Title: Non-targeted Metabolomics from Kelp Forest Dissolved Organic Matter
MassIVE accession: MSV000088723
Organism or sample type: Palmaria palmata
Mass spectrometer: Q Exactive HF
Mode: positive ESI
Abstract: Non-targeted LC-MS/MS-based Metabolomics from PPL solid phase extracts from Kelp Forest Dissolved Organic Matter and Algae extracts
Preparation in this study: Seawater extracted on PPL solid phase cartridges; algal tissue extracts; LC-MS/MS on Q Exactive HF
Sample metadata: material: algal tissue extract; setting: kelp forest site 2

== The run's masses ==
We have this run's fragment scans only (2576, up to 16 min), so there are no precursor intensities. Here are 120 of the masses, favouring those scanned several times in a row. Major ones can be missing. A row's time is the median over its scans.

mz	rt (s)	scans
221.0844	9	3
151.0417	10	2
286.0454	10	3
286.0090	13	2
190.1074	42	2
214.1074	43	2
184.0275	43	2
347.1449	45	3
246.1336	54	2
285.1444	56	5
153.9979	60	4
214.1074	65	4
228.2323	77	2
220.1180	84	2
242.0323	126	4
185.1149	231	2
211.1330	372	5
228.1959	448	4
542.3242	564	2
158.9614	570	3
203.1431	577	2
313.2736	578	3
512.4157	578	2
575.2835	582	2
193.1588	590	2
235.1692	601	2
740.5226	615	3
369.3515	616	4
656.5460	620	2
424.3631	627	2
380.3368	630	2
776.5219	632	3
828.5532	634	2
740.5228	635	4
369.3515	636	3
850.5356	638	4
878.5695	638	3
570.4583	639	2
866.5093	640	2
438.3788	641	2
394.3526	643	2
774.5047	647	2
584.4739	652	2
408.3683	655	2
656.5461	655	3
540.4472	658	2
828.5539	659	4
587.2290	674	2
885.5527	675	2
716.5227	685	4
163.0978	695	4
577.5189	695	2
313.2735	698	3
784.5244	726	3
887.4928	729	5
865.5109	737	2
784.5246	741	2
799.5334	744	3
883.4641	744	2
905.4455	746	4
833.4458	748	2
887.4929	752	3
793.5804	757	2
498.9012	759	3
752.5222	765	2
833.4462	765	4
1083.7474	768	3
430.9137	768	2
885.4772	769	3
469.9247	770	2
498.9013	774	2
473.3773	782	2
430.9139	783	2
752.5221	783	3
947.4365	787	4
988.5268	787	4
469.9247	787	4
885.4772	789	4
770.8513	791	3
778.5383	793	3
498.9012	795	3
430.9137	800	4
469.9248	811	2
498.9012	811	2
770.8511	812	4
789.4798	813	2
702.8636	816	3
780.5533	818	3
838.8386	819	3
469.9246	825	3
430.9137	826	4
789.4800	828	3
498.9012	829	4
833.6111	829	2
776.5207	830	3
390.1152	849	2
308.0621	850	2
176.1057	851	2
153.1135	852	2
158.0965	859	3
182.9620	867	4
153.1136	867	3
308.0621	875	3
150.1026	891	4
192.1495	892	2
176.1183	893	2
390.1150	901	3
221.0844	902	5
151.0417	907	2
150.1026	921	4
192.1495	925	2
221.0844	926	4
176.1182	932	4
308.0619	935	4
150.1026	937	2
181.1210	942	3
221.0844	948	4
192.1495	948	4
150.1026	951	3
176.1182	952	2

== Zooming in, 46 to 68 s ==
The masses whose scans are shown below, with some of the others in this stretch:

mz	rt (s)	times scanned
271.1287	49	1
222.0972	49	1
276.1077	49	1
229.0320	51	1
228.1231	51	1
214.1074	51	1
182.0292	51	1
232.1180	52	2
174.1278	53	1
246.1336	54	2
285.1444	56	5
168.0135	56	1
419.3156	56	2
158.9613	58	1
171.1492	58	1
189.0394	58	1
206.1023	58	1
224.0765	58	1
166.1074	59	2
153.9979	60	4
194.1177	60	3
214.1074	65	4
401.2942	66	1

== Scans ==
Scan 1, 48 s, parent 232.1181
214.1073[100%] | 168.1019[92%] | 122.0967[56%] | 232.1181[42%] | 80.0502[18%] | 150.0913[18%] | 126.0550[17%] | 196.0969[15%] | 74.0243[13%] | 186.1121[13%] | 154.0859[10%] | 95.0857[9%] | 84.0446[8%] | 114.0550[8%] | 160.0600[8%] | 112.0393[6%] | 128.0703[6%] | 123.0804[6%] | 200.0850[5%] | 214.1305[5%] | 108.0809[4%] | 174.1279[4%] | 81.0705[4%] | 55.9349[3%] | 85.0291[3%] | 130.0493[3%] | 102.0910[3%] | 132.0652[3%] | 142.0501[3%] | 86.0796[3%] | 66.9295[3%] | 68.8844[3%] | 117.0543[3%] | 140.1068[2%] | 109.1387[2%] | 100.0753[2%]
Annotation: Ion C10H18NO5+, likely [M+H]+ of C10H17NO5; structure open. Likely class: Carboxylic acids and derivatives.
Chance of each structure for C10H17NO5 [M+H]+:
CC(C)(O)C1CNC(C(=O)O)C1CC(=O)O 0.23
CC(C)C1(O)CNC(C(=O)O)C1CC(=O)O (in silico) 0.04
none of these 0.73
Assigned peaks:
m/z 232.1181 C10H18NO5+ (precursor)
m/z 214.1073 C10H16NO4+ loss of H2O
m/z 196.0969 C10H14NO3+ loss of 2 H2O
m/z 186.1121 C9H16NO3+ loss of CH2O2
m/z 168.1019 C9H14NO2+ loss of CH2O2 + H2O
m/z 160.0600 C6H10NO4+ loss of C4H8O
m/z 154.0859 C8H12NO2+ loss of C2H6O3
m/z 150.0913 C9H12NO+
m/z 128.0703 C6H10NO2+ loss of C4H8O3
m/z 126.0550 C6H8NO2+ loss of C4H10O3
m/z 123.0804 C8H11O+ loss of C2H7NO4
m/z 122.0967 C8H12N+ loss of C2H6O5
m/z 114.0550 C5H8NO2+ loss of C5H10O3
m/z 112.0393 C5H6NO2+ loss of C5H12O3
m/z 108.0809 C7H10N+ loss of C3H8O5
m/z 95.0857 C7H11+ loss of C3H7NO5
m/z 84.0446 C4H6NO+ loss of C6H12O4
m/z 80.0502 C5H6N+ loss of C5H12O5
m/z 74.0243 C2H4NO2+ loss of C8H14O3

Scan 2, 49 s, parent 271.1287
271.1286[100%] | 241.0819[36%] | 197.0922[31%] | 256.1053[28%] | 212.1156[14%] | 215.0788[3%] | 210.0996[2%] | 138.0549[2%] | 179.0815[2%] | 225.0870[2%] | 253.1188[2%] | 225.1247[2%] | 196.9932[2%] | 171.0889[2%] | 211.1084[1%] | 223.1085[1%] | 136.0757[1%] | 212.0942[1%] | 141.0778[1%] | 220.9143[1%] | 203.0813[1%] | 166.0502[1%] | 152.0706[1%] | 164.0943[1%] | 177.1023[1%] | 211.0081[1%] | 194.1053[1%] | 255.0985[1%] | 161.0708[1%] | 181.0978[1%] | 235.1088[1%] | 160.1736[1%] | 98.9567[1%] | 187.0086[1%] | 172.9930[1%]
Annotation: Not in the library, but it fragments like Palythene (CC=CNC1=C(OC)C(=NCC(=O)O)CC(O)(CO)C1) offset by -14.0157 = -CH2. Ion C12H19N2O5+, neutral C12H18N2O5. Probably one CH2 fewer (demethylated form or lower homolog); the site is not known. The formula is firmer than the structure.
Assigned peaks:
m/z 271.1286 C12H19N2O5+ (precursor)
m/z 256.1053 C11H16N2O5+•
m/z 253.1188 C12H17N2O4+ loss of H2O
m/z 241.0819 C10H13N2O5+ loss of C2H6
m/z 225.0870 C10H13N2O4+ loss of C2H6O
m/z 212.1156 C10H16N2O3+•
m/z 197.0922 C9H13N2O3+ loss of C3H6O2
m/z 181.0978 C9H13N2O2+ loss of C3H6O3
m/z 179.0815 C9H11N2O2+ loss of C3H8O3
m/z 138.0549 C7H8NO2+ loss of C5H11NO3

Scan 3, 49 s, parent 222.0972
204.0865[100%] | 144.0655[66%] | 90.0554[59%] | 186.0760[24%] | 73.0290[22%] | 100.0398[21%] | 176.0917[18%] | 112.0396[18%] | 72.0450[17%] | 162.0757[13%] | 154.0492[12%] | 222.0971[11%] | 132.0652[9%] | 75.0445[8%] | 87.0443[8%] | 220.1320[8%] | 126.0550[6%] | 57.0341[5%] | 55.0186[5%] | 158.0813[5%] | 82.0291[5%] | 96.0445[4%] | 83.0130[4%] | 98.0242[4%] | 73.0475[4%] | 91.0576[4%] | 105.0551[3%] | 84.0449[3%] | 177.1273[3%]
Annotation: Ion C8H16NO6+, likely [M+H]+ of C8H15NO6; structure open.
Assigned peaks:
m/z 222.0971 C8H16NO6+ (precursor)
m/z 204.0865 C8H14NO5+ loss of H2O
m/z 186.0760 C8H12NO4+ loss of 2 H2O
m/z 176.0917 C7H14NO4+ loss of CH2O2
m/z 162.0757 C6H12NO4+ loss of C2H4O2
m/z 158.0813 C7H12NO3+ loss of CH2O2 + H2O
m/z 144.0655 C6H10NO3+ loss of C2H6O3
m/z 132.0652 C5H10NO3+ loss of C3H6O3
m/z 126.0550 C6H8NO2+
m/z 112.0396 C5H6NO2+
m/z 100.0398 C4H6NO2+ loss of C4H10O4
m/z 96.0445 C5H6NO+
m/z 90.0554 C3H8NO2+ loss of C5H8O4
m/z 87.0443 C4H7O2+ loss of C4H9NO4
m/z 83.0130 C4H3O2+
m/z 82.0291 C4H4NO+
m/z 75.0445 C3H7O2+ loss of C5H9NO4
m/z 73.0290 C3H5O2+ loss of C5H11NO4
m/z 72.0450 C3H6NO+ loss of C5H10O5
m/z 57.0341 C3H5O+ loss of C5H11NO5
m/z 55.0186 C3H3O+ loss of C5H13NO5

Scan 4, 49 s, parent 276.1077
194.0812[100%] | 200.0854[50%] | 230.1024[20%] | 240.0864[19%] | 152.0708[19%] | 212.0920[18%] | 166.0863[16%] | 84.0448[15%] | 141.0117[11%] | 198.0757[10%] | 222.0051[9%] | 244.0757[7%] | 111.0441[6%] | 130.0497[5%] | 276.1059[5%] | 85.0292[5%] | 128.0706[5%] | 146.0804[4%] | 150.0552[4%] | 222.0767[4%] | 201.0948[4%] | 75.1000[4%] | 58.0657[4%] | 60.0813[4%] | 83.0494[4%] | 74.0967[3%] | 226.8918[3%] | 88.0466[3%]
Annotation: Ion C11H18NO7+, likely [M+H]+ of C11H17NO7; structure open. Likely class: Carboxylic acids and derivatives.
Chance of each structure for C11H17NO7 [M+H]+:
CC(=O)C(CCC(=O)O)NC(CCC(=O)O)C(=O)O (in silico) 0.10
CC(=O)CCC(NC(CCC(=O)O)C(=O)O)C(=O)O (in silico) 0.04
none of these 0.86
Assigned peaks:
m/z 276.1059 C11H18NO7+ (precursor)
m/z 240.0864 C11H14NO5+ loss of 2 H2O
m/z 230.1024 C10H16NO5+ loss of CH2O2
m/z 222.0767 C11H12NO4+ loss of 3 H2O
m/z 212.0920 C10H14NO4+ loss of CH2O2 + H2O
m/z 194.0812 C10H12NO3+
m/z 166.0863 C9H12NO2+ loss of C2H6O5
m/z 152.0708 C8H10NO2+ loss of C3H8O5
m/z 150.0552 C8H8NO2+
m/z 130.0497 C5H8NO3+ loss of C6H10O4
m/z 128.0706 C6H10NO2+ loss of C5H8O5
m/z 111.0441 C6H7O2+ loss of C5H11NO5
m/z 85.0292 C4H5O2+ loss of C7H13NO5
m/z 84.0448 C4H6NO+ loss of C7H12O6

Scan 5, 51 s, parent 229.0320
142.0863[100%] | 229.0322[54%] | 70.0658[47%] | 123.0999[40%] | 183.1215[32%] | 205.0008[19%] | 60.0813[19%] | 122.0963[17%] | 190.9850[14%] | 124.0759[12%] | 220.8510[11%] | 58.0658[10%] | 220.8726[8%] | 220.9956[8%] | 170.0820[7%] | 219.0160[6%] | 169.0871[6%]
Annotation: Not annotated.

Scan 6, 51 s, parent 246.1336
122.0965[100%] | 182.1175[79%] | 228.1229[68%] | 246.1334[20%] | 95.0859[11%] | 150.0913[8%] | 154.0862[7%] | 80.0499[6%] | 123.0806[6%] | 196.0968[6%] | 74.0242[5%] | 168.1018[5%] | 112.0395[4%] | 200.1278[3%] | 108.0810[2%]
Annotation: Ion C11H20NO5+, likely [M+H]+ of C11H19NO5; structure open. Likely class: Carboxylic acids and derivatives.
Assigned peaks:
m/z 246.1334 C11H20NO5+ (precursor)
m/z 228.1229 C11H18NO4+ loss of H2O
m/z 196.0968 C10H14NO3+
m/z 182.1175 C10H16NO2+ loss of CH2O2 + H2O
m/z 168.1018 C9H14NO2+ loss of C2H6O3
m/z 154.0862 C8H12NO2+ loss of C3H8O3
m/z 150.0913 C9H12NO+
m/z 123.0806 C8H11O+ loss of C3H9NO4
m/z 122.0965 C8H12N+ loss of C3H8O5
m/z 95.0859 C7H11+ loss of C4H9NO5
m/z 80.0499 C5H6N+ loss of C6H14O5
m/z 74.0242 C2H4NO2+ loss of C9H16O3

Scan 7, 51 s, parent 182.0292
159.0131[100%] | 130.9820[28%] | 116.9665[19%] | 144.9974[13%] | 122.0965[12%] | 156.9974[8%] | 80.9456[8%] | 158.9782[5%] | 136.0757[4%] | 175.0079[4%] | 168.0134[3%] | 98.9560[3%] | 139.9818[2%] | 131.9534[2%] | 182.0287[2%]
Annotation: Likely inorganic or metal-containing ion. A better scan would help confirm this.

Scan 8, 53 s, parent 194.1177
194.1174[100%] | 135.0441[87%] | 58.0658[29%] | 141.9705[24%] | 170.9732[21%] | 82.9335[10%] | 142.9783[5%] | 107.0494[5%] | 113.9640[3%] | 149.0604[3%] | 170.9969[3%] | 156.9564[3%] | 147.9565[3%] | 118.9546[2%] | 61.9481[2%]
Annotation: Ion C11H16NO2+, likely [M+H]+ of C11H15NO2; structure open. A better scan would help confirm this.
Assigned peaks:
m/z 194.1174 C11H16NO2+ (precursor)
m/z 135.0441 C8H7O2+ loss of C3H9N
m/z 107.0494 C7H7O+ loss of C4H9NO
m/z 58.0658 C3H8N+ loss of C8H8O2

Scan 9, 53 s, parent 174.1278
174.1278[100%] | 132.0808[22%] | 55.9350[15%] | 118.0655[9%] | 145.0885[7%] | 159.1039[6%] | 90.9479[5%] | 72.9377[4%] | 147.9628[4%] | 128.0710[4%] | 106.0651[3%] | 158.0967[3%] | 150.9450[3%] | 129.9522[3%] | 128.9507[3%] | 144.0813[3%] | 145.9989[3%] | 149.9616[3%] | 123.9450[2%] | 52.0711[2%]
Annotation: Ion C12H16N+, likely [M+H]+ of C12H15N; structure open. A better scan would help confirm this.
Chance of each structure for C12H15N [M+H]+:
2,2,4-Trimethyl-1,2-dihydroquinoline, CC1=CC(C)(C)Nc2ccccc21 0.16
none of these 0.84
Assigned peaks:
m/z 174.1278 C12H16N+ (precursor)
m/z 159.1039 C11H13N+•
m/z 158.0967 C11H12N+ loss of CH4
m/z 145.0885 C10H11N+•
m/z 144.0813 C10H10N+ loss of C2H6
m/z 132.0808 C9H10N+ loss of C3H6
m/z 118.0655 C8H8N+ loss of C4H8
m/z 106.0651 C7H8N+ loss of C5H8

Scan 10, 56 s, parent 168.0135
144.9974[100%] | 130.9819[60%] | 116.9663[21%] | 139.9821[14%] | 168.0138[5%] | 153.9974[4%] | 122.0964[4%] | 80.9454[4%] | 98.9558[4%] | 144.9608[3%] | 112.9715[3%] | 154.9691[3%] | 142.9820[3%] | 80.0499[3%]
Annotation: Likely inorganic or metal-containing ion.

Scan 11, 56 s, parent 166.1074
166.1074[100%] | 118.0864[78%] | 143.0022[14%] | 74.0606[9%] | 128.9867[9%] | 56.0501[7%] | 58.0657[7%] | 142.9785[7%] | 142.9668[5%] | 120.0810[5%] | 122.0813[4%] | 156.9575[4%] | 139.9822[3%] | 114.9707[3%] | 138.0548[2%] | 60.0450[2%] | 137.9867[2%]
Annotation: Composition C6H16NO4+; not identified further.
Chance of each structure for C6H15NO4 [M+H]+:
2-hydroxy-N,N-bis(2-hydroxyethyl)ethanamine oxide, [O-][N+](CCO)(CCO)CCO 0.45
none of these 0.55
Assigned peaks:
m/z 166.1074 C6H16NO4+ (precursor)
m/z 122.0813 C4H12NO3+ loss of C2H4O
m/z 118.0864 C5H12NO2+ loss of CH4O2
m/z 74.0606 C3H8NO+ loss of C3H8O3
m/z 58.0657 C3H8N+ loss of C3H8O4
m/z 56.0501 C3H6N+

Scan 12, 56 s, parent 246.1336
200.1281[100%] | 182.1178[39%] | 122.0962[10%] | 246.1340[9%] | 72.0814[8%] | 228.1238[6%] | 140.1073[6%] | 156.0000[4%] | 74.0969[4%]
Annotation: Ion C11H20NO5+, likely [M+H]+ of C11H19NO5; structure open. Likely class: Carboxylic acids and derivatives.
Assigned peaks:
m/z 246.1340 C11H20NO5+ (precursor)
m/z 228.1238 C11H18NO4+ loss of H2O
m/z 200.1281 C10H18NO3+ loss of CH2O2
m/z 182.1178 C10H16NO2+ loss of CH2O2 + H2O
m/z 140.1073 C8H14NO+ loss of C3H6O4
m/z 122.0962 C8H12N+ loss of C3H8O5
m/z 72.0814 C4H10N+ loss of C7H10O5

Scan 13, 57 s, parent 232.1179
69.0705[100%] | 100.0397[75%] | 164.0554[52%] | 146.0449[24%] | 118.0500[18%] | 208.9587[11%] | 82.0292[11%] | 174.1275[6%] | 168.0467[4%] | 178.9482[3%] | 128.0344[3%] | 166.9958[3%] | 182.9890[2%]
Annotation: Ion C10H18NO5+, likely [M+H]+ of C10H17NO5; structure open. Likely class: Carboxylic acids and derivatives.
Chance of each structure for C10H17NO5 [M+H]+:
3-hydroxy-2-(3-methylbut-2-enylamino)pentanedioic acid, CC(C)=CCNC(C(=O)O)C(O)CC(=O)O 0.38
none of these 0.62
Assigned peaks:
m/z 164.0554 C5H10NO5+ loss of C5H8
m/z 146.0449 C5H8NO4+ loss of C5H10O
m/z 118.0500 C4H8NO3+ loss of C6H10O2
m/z 100.0397 C4H6NO2+ loss of C6H12O3
m/z 82.0292 C4H4NO+ loss of C6H14O4
m/z 69.0705 C5H9+ loss of C5H9NO5

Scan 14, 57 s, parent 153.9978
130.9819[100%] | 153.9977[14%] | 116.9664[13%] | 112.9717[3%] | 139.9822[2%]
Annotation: Likely inorganic or metal-containing ion.

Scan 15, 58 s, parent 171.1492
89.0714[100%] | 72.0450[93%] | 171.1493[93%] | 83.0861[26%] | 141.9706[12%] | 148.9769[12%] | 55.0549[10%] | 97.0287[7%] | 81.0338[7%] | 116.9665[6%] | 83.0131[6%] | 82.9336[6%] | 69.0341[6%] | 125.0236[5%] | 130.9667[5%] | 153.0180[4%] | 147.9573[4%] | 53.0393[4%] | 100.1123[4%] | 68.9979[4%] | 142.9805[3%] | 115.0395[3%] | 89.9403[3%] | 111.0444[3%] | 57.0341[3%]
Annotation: [M+H]+ of C9H18N2O; best candidate, uncertain: 3-Cyclohexyl-1,1-dimethylurea, CN(C)C(=O)NC1CCCCC1.
Chance of each structure for C9H18N2O [M+H]+:
3-Cyclohexyl-1,1-dimethylurea, CN(C)C(=O)NC1CCCCC1 0.63
none of these 0.37
Assigned peaks:
m/z 171.1493 C9H19N2O+ (precursor)
m/z 100.1123 C6H14N+ loss of C3H5NO
m/z 89.0714 C3H9N2O+ loss of C6H10
m/z 83.0861 C6H11+ loss of C3H8N2O
m/z 81.0338 C5H5O+
m/z 72.0450 C3H6NO+ loss of C6H13N
m/z 69.0341 C4H5O+ loss of C5H14N2
m/z 55.0549 C4H7+ loss of C5H12N2O
m/z 53.0393 C4H5+ loss of C5H14N2O

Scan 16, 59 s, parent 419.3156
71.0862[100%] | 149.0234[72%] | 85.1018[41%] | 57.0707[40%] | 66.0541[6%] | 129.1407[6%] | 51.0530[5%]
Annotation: Ion C26H43O4+, likely [M+H]+ of C26H42O4; structure open. Likely class: Benzene and substituted derivatives.
Assigned peaks:
m/z 149.0234 C8H5O3+
m/z 85.1018 C6H13+
m/z 71.0862 C5H11+
m/z 57.0707 C4H9+

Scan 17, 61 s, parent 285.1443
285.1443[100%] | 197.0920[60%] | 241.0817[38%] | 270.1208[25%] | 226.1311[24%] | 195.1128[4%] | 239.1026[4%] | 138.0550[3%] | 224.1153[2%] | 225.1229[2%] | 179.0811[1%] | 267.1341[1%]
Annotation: Palythene, CC=CNC1=C(OC)C(=NCC(=O)O)CC(O)(CO)C1; C13H20N2O5, [M+H]+. No standard was run. Likely class: Carboxylic acids and derivatives.
Chance of each structure for C13H20N2O5 [M+H]+:
Palythene, CC=CNC1=C(OC)C(=NCC(=O)O)CC(O)(CO)C1 0.98
none of these 0.02
Assigned peaks:
m/z 285.1443 C13H21N2O5+ (precursor)
m/z 270.1208 C12H18N2O5+•
m/z 241.0817 C10H13N2O5+ loss of C3H8
m/z 239.1026 C11H15N2O4+ loss of C2H6O
m/z 226.1311 C11H18N2O3+•
m/z 197.0920 C9H13N2O3+ loss of C4H8O2
m/z 195.1128 C10H15N2O2+ loss of C3H6O3
m/z 138.0550 C7H8NO2+ loss of C6H13NO3

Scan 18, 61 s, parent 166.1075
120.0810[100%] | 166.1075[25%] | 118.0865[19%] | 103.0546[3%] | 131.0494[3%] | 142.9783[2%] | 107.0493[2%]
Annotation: Composition C6H16NO4+; not identified further. A better scan would help confirm this. Much of the strong signal is not assigned to this ion.

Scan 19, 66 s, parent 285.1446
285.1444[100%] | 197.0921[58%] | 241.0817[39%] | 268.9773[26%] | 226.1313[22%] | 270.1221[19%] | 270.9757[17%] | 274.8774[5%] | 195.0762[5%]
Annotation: Palythene, CC=CNC1=C(OC)C(=NCC(=O)O)CC(O)(CO)C1; C13H20N2O5, [M+H]+. No standard was run. Likely class: Carboxylic acids and derivatives.
Chance of each structure for C13H20N2O5 [M+H]+:
Palythene, CC=CNC1=C(OC)C(=NCC(=O)O)CC(O)(CO)C1 0.94
none of these 0.06
Assigned peaks:
m/z 285.1444 C13H21N2O5+ (precursor)
m/z 270.1221 C12H18N2O5+•
m/z 241.0817 C10H13N2O5+ loss of C3H8
m/z 226.1313 C11H18N2O3+•
m/z 197.0921 C9H13N2O3+ loss of C4H8O2
m/z 195.0762 C9H11N2O3+ loss of C4H10O2

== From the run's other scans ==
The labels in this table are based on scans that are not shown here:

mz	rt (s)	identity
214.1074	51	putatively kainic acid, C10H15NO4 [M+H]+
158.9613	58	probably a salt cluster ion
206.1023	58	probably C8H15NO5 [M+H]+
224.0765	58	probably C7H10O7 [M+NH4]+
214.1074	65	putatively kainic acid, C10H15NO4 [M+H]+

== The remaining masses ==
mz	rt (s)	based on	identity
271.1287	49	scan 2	C12H19N2O5+
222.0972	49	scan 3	probably C8H15NO6 [M+H]+
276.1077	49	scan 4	probably C11H17NO7 [M+H]+
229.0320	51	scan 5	not assigned
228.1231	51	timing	probably [M+H-H2O]+ of the molecule that gives 246.1336 (C11H19NO5)
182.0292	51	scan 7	probably an inorganic or metal-containing ion
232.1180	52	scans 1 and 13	probably C10H17NO5 [M+H]+
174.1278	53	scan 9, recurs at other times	probably C12H15N [M+H]+ (perhaps background, or a peak's tail)
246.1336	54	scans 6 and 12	probably C11H19NO5 [M+H]+
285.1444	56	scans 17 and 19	Palythene, C13H20N2O5 [M+H]+
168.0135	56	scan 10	probably an inorganic or metal-containing ion
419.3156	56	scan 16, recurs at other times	probably C26H42O4 [M+H]+ (perhaps background, or a peak's tail)
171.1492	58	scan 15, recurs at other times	tentatively 3-Cyclohexyl-1,1-dimethylurea, C9H18N2O [M+H]+ (perhaps background, or a peak's tail)
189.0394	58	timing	probably [M+H-H2O]+ of the molecule that gives 224.0765 (C7H10O7)
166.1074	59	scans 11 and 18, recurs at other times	C6H16NO4+ (perhaps background, or a peak's tail)
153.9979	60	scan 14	probably an inorganic or metal-containing ion
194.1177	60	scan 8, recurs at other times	probably C11H15NO2 [M+H]+ (perhaps background, or a peak's tail)
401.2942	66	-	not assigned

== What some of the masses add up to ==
- At 54 s, 2 masses probably come from one molecule, C11H19NO5: 246.1336 [M+H]+ and 228.1231 [M+H-H2O]+.
- At 58 s, 2 masses probably come from one molecule, C7H10O7: 224.0765 [M+NH4]+ and 189.0394 [M+H-H2O]+.